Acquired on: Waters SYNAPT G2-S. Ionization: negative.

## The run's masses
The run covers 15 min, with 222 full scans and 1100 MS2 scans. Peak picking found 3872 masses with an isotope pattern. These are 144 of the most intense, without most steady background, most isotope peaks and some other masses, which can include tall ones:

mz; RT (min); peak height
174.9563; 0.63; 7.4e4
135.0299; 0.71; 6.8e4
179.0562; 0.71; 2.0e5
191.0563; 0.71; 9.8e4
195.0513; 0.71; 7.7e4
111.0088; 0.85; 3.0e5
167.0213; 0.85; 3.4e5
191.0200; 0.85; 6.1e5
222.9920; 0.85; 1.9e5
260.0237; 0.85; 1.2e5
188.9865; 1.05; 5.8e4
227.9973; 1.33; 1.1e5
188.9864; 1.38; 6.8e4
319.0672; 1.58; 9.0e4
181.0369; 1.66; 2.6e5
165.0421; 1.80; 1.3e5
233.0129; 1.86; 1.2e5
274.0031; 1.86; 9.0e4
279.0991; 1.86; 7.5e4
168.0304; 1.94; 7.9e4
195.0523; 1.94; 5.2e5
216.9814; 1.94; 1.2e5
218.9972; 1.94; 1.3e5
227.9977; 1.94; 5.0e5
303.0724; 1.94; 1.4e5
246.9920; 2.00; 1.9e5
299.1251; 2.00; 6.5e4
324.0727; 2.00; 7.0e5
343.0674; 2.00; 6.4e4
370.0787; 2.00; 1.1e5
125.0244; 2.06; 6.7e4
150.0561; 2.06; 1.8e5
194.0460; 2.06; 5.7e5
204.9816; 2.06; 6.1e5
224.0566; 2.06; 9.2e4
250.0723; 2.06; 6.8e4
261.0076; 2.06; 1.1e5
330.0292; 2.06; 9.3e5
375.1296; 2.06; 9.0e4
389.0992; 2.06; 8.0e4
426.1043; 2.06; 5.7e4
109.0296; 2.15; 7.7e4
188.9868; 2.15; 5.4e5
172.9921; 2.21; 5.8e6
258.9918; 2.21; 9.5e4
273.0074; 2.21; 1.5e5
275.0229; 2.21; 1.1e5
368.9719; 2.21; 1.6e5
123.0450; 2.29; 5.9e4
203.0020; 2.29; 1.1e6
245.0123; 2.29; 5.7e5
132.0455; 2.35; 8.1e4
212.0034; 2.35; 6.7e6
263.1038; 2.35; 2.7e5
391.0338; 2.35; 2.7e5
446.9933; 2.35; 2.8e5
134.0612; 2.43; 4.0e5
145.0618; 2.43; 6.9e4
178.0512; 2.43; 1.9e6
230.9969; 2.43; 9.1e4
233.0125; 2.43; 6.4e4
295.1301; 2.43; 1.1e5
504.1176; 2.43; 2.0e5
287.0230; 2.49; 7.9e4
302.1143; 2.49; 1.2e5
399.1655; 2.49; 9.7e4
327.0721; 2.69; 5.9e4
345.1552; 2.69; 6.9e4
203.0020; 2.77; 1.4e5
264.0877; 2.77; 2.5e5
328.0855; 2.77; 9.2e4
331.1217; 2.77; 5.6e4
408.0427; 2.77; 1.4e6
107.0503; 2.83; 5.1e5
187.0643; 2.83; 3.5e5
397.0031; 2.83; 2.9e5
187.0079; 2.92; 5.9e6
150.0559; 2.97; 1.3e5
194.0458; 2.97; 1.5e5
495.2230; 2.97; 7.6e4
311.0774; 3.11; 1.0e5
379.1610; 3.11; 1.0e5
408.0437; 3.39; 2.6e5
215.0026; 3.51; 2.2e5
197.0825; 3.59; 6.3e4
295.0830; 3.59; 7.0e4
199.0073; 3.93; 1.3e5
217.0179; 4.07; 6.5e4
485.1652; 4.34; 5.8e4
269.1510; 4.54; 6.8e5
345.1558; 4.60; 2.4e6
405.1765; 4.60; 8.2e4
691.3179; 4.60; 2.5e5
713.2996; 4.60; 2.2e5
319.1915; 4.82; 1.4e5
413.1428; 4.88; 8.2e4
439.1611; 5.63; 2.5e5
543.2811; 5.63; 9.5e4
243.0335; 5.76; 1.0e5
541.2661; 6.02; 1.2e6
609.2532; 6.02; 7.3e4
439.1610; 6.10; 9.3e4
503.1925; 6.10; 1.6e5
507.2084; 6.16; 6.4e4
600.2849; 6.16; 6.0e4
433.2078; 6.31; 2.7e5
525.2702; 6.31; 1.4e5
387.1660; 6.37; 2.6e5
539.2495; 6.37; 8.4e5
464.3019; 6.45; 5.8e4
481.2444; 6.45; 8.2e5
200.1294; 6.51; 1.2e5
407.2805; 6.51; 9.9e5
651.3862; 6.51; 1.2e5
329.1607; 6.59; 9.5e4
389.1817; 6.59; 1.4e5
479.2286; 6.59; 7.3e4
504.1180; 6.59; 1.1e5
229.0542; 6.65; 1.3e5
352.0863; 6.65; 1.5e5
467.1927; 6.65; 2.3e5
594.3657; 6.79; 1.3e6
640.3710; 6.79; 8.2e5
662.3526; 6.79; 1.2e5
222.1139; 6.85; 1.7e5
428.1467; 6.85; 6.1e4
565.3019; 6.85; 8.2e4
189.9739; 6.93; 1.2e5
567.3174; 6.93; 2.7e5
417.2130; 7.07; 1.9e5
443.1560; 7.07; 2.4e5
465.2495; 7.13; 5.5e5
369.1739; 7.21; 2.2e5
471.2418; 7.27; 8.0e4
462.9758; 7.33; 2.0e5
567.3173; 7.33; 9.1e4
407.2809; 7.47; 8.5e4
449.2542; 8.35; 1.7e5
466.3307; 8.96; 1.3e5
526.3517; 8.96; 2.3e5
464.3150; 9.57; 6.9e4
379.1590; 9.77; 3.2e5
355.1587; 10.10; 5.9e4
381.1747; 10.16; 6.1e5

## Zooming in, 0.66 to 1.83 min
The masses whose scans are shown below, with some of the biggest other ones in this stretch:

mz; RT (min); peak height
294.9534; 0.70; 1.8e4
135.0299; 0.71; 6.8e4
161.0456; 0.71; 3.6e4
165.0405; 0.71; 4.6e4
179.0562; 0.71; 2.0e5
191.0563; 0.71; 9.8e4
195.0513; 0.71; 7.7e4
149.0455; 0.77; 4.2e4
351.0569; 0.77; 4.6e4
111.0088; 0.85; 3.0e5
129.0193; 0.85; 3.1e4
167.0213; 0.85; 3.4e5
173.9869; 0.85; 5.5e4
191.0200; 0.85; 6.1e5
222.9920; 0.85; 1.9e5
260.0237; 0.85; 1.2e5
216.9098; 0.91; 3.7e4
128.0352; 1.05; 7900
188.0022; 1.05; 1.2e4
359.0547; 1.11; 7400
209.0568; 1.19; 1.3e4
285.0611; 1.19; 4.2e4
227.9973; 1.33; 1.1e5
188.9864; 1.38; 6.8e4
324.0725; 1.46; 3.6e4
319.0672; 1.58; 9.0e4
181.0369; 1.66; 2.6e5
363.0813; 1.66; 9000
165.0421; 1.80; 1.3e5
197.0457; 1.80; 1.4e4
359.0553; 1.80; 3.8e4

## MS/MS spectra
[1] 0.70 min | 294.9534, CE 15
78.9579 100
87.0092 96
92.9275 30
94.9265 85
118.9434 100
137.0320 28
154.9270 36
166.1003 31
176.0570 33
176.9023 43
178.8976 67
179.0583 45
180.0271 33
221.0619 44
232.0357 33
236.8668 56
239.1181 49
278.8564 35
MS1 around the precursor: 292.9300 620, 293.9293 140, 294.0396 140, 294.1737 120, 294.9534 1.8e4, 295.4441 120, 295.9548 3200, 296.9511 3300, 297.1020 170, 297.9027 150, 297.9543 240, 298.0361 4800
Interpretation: Not annotated.

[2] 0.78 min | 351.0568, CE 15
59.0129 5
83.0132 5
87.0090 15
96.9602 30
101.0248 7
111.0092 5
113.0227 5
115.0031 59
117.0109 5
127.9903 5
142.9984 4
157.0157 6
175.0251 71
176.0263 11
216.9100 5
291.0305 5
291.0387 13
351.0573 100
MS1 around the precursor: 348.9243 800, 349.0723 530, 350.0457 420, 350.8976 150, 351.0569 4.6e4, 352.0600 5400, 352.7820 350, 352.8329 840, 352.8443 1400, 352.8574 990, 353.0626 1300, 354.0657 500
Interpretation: Ion formula C12H15O12-; adduct and structure open. Estimated probability 0.97.
Peak assignments: 59.0129: C2H3O2-; 83.0132: C4H3O2-; 87.0090: C3H3O3-; 101.0248: C4H5O3-; 111.0092: C5H3O3-; 115.0031: C4H3O4-; 142.9984: C5H3O5-; 157.0157: C6H5O5-; 175.0251: C6H7O6-; 351.0573: precursor

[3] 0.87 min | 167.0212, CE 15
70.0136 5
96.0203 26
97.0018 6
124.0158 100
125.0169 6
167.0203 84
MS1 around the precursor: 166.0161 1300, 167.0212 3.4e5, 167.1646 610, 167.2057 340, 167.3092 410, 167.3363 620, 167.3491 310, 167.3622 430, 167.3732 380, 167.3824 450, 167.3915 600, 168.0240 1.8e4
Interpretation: Ion formula C5H3N4O3-; adduct and structure open. Estimated probability 1.00.
Peak assignments: 96.0203: C3H2N3O- loss of C2HNO2; 124.0158: C4H2N3O2- loss of HNCO; 167.0203: precursor

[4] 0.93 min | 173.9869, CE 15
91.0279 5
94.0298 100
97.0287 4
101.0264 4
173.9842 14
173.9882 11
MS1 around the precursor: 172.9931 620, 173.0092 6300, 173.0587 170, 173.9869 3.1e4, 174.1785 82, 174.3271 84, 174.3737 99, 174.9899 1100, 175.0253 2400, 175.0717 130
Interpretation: Ion C5H4NO4S-, likely [M-H]- of C5H5NO4S; structure open. Estimated probability 0.91.
Peak assignments: 94.0298: C5H4NO- loss of SO3; 173.9882: precursor

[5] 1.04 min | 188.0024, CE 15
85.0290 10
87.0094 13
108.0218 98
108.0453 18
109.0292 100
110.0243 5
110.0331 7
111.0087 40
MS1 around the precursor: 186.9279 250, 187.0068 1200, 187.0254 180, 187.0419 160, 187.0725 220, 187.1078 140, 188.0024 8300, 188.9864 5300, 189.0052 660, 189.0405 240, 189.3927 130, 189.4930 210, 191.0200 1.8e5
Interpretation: Ion C6H6NO4S-, likely [M-H]- of C6H7NO4S; structure open. Estimated probability 0.94.
Possible structures for C6H7NO4S [M-H]- (probability): 2-aminophenol-4-sulfonic acid, Nc1cc(S(=O)(=O)O)ccc1O: 14%; something else: 86%
Peak assignments: 85.0290: C4H5O2-; 87.0094: C3H3O3-; 108.0453: C6H6NO- loss of SO3; 109.0292: C6H5O2- loss of HNO2S; 110.0243: C5H4NO2- loss of CH2O2S; 111.0087: C5H3O3- loss of CH3NOS

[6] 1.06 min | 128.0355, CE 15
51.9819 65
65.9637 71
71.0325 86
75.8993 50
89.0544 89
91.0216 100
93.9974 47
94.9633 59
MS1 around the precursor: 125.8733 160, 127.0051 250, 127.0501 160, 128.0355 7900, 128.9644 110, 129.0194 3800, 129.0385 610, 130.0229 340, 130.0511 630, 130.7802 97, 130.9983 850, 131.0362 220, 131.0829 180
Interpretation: Tentative composition C5H6NO3-. Much of the strong signal is not assigned to this ion.

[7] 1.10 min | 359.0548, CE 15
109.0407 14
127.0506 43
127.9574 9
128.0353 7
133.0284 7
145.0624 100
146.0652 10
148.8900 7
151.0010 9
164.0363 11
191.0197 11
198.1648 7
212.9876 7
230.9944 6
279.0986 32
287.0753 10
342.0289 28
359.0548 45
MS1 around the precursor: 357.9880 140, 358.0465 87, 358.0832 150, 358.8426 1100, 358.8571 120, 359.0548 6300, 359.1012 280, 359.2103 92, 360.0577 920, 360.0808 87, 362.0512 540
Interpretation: Tentative composition C13H15N2O8S-. Estimated probability 0.58.
Possible structures for C13H16N2O8S [M-H]- (probability): NC(=O)CCC(NC(=O)Cc1ccc(OS(=O)(=O)O)cc1)C(=O)O (in silico): 8%; NC(=O)CCC(NC(=O)Cc1cccc(OS(=O)(=O)O)c1)C(=O)O (in silico): 3%; something else: 89%
Peak assignments: 109.0407: C5H5N2O-; 127.0506: C5H7N2O2-; 128.0353: C5H6NO3-; 133.0284: C8H5O2-; 145.0624: C5H9N2O3-; 151.0010: C2H3N2O6-; 164.0363: C8H6NO3-; 191.0197: C6H7O7-; 212.9876: C8H5O5S-; 279.0986: C13H15N2O5- loss of SO3; 287.0753: C12H15O8- loss of CN2S; 342.0289: C13H12NO8S- loss of NH3; 359.0548: precursor

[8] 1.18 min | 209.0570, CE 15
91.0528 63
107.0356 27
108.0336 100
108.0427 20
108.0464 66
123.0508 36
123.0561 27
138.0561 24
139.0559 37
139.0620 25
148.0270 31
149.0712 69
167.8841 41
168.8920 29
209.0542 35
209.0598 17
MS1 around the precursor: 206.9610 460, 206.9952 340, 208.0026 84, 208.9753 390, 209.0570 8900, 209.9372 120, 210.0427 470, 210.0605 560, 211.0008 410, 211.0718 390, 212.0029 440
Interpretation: Formula C9H10N2O4 ([M-H]-), rings plus double bonds: 6. No structure assigned.
Peak assignments: 108.0464: C6H6NO-; 123.0561: C6H7N2O- loss of C3H2O3; 138.0561: C7H8NO2- loss of C2HNO2

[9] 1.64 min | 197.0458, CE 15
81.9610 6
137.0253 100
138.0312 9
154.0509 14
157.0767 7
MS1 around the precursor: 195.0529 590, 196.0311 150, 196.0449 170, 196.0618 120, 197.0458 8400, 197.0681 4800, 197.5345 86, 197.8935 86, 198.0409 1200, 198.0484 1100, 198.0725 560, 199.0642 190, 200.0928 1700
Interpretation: Ion formula C9H9O5-; adduct and structure open. Estimated probability 1.00.
Peak assignments: 137.0253: C7H5O3- loss of C2H4O2

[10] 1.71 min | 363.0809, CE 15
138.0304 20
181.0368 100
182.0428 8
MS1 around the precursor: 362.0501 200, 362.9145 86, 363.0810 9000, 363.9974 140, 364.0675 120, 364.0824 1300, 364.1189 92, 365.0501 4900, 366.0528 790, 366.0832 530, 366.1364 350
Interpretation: Ion formula C12H11N8O6-; adduct and structure open. Estimated probability 0.98. Class: Imidazopyrimidines.
Peak assignments: 138.0304: C5H4N3O2-; 181.0368: C6H5N4O3-

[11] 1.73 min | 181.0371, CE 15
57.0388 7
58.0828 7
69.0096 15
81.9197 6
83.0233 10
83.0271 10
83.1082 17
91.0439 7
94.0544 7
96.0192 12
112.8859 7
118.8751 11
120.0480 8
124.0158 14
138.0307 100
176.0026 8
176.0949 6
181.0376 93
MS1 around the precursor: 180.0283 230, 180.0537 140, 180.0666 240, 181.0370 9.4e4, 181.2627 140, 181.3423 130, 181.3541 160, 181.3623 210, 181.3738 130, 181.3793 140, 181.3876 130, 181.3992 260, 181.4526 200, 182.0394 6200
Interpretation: Ion formula C6H5N4O3-; adduct and structure open. Estimated probability 0.99.
Peak assignments: 69.0096: C2HN2O-; 96.0192: C3H2N3O- loss of C3H3NO2; 124.0158: C4H2N3O2- loss of C2H3NO; 138.0307: C5H4N3O2- loss of HNCO; 181.0376: precursor

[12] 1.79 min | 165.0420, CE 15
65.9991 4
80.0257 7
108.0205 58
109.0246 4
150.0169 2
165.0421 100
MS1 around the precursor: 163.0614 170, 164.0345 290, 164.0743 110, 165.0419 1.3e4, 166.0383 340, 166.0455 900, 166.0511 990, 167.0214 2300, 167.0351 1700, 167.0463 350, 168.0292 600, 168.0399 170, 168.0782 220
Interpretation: [M-H]-, C6H6N4O2, Cn1c(=O)[nH]c2nc[nH]c2c1=O, 1-Methylxanthine [level 2].
Peak assignments: 65.9991: C3NO- loss of C3H5N3O; 80.0257: C3H2N3- loss of C3H3NO2; 108.0205: C4H2N3O- loss of C2H3NO; 165.0421: precursor

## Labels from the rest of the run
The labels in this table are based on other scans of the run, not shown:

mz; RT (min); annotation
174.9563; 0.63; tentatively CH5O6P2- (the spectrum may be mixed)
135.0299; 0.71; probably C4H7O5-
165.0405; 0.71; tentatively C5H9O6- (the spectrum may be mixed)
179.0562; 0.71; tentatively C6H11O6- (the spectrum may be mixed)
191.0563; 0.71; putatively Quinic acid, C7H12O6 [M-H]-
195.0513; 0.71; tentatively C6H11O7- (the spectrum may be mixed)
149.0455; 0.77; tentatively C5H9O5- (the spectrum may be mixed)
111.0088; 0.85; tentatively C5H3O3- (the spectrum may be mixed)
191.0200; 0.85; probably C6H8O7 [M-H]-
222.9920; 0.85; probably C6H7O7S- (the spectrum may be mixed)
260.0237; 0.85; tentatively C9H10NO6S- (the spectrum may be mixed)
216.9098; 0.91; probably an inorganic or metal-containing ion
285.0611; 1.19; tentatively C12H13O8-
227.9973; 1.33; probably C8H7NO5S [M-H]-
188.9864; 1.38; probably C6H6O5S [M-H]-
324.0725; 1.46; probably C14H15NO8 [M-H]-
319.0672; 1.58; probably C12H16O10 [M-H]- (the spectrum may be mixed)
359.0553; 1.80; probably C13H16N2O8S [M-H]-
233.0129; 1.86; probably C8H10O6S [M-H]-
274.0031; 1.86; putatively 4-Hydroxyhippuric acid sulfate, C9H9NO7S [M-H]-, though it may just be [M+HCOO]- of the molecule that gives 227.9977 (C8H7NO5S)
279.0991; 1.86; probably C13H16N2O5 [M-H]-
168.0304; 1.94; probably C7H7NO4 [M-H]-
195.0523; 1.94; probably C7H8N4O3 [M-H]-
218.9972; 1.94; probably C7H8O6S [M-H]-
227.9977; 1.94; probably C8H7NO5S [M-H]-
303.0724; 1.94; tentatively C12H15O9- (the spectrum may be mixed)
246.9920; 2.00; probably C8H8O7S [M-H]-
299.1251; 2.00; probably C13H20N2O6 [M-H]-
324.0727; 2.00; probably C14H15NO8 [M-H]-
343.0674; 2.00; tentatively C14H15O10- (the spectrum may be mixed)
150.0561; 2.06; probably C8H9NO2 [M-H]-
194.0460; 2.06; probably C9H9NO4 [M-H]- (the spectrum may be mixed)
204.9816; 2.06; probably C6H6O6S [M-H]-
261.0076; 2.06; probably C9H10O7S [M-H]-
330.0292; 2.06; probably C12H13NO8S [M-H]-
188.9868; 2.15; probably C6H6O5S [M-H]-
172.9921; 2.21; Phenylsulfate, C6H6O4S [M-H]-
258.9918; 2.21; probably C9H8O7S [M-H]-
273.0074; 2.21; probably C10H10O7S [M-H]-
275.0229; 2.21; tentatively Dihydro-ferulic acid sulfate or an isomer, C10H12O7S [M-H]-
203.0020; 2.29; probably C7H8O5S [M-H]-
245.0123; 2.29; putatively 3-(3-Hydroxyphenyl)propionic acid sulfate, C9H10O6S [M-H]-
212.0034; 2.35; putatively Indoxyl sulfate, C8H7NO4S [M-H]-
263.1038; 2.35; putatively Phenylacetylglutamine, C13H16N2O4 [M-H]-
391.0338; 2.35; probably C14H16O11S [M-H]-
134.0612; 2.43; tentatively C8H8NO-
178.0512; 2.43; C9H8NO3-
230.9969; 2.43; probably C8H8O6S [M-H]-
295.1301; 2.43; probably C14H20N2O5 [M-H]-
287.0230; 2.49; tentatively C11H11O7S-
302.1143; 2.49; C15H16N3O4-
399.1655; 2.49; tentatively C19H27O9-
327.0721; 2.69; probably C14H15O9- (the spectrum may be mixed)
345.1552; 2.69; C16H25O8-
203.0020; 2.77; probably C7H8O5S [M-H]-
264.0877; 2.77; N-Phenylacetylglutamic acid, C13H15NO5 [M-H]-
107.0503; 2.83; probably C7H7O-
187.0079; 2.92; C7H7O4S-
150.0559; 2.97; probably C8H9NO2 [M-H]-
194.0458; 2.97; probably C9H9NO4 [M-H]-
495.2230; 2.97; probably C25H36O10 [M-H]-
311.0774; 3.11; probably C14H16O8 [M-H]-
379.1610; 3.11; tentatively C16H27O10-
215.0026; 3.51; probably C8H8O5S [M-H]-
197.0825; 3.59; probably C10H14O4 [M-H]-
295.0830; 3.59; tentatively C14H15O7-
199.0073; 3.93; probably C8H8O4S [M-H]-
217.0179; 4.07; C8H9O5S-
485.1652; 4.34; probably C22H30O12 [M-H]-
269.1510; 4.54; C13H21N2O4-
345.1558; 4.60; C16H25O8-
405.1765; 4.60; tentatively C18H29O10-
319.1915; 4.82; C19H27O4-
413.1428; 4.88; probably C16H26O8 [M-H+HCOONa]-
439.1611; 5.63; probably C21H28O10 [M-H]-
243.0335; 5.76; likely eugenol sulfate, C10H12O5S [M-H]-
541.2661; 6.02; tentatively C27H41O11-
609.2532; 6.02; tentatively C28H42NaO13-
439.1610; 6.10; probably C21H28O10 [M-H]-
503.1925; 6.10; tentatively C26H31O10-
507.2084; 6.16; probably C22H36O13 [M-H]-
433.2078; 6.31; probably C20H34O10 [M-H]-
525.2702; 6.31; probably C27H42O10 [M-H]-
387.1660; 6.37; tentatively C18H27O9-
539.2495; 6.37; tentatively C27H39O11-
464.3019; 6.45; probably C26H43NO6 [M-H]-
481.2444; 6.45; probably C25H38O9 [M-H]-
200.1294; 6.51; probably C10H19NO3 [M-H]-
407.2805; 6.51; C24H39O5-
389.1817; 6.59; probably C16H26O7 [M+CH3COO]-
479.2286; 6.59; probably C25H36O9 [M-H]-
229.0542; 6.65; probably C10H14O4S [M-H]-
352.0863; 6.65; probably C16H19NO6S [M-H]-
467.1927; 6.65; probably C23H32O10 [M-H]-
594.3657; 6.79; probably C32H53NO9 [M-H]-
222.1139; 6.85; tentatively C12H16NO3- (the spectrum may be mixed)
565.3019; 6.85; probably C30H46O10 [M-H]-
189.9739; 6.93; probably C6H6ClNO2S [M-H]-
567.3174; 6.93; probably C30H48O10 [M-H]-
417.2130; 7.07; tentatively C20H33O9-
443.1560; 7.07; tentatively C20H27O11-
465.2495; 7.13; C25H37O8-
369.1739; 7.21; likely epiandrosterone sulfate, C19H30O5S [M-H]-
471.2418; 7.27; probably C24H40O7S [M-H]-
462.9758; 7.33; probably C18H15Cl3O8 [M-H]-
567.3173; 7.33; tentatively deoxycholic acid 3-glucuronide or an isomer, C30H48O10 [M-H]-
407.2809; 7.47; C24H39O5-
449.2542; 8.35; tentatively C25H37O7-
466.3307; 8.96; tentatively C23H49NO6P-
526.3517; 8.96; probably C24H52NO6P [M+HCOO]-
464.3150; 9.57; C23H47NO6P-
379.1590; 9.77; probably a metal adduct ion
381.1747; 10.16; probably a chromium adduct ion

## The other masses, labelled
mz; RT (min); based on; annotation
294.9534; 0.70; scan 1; unknown
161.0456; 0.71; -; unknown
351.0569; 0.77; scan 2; C12H15O12-
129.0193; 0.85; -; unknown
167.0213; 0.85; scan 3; C5H3N4O3-
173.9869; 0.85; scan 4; probably C5H5NO4S [M-H]-
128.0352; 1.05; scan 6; tentatively C5H6NO3- (the spectrum may be mixed)
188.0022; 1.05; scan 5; probably C6H7NO4S [M-H]-
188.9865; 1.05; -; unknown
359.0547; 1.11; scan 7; tentatively C13H15N2O8S-
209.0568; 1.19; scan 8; probably C9H10N2O4 [M-H]-
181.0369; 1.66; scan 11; C6H5N4O3-
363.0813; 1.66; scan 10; C12H11N8O6-
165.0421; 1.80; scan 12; putatively 1-Methylxanthine, C6H6N4O2 [M-H]-
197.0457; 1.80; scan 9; C9H9O5-
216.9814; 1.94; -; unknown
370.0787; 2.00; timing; probably [M+HCOO]- of the molecule that gives 324.0727 (C14H15NO8)
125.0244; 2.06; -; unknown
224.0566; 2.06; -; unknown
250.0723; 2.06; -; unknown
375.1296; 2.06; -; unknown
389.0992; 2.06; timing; probably [2M-H]- of the molecule that gives 194.0460 (C9H9NO4)
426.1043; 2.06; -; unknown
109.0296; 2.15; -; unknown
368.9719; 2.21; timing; probably [2M+Na-2H]- of the molecule that gives 172.9921 (Phenylsulfate)
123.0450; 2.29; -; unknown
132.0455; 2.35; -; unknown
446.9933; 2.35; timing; probably [2M+Na-2H]- of the molecule that gives 212.0034 (putatively Indoxyl sulfate)
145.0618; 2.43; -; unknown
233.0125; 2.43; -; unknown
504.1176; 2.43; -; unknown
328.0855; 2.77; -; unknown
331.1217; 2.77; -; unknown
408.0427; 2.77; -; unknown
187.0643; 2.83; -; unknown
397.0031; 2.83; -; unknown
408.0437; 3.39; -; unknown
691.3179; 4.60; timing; probably [2M-H]- of the molecule that gives 345.1558 (C16H26O8)
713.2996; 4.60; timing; probably [2M+Na-2H]- of the molecule that gives 345.1558 (C16H26O8)
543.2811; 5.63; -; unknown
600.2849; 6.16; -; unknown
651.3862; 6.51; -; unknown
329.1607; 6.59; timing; probably [M-H]- of the molecule that gives 389.1817 (C16H26O7)
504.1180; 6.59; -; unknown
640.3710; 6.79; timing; probably [M+HCOO]- of the molecule that gives 594.3657 (C32H53NO9)
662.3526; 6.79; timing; probably [M-H+HCOONa]- of the molecule that gives 594.3657 (C32H53NO9)
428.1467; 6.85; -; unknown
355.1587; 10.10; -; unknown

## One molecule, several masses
- At 2.00 min, 2 masses probably come from one molecule, C14H15NO8: 324.0727 [M-H]- and 370.0787 [M+HCOO]-.
- At 2.06 min, 2 masses probably come from one molecule, C9H9NO4: 194.0460 [M-H]- and 389.0992 [2M-H]-.
- At 2.21 min, 2 masses probably come from one molecule, Phenylsulfate (C6H6O4S): 172.9921 [M-H]- and 368.9719 [2M+Na-2H]-.
- At 2.35 min, 2 masses probably come from one molecule, putatively Indoxyl sulfate (C8H7NO4S): 212.0034 [M-H]- and 446.9933 [2M+Na-2H]-.
- At 4.60 min, 3 masses probably come from one molecule, C16H26O8: 345.1558 [M-H]-, 691.3179 [2M-H]- and 713.2996 [2M+Na-2H]-.
- At 6.59 min, 2 masses probably come from one molecule, C16H26O7: 389.1817 [M+CH3COO]- and 329.1607 [M-H]-.
- At 6.79 min, 3 masses probably come from one molecule, C32H53NO9: 594.3657 [M-H]-, 640.3710 [M+HCOO]- and 662.3526 [M-H+HCOONa]-.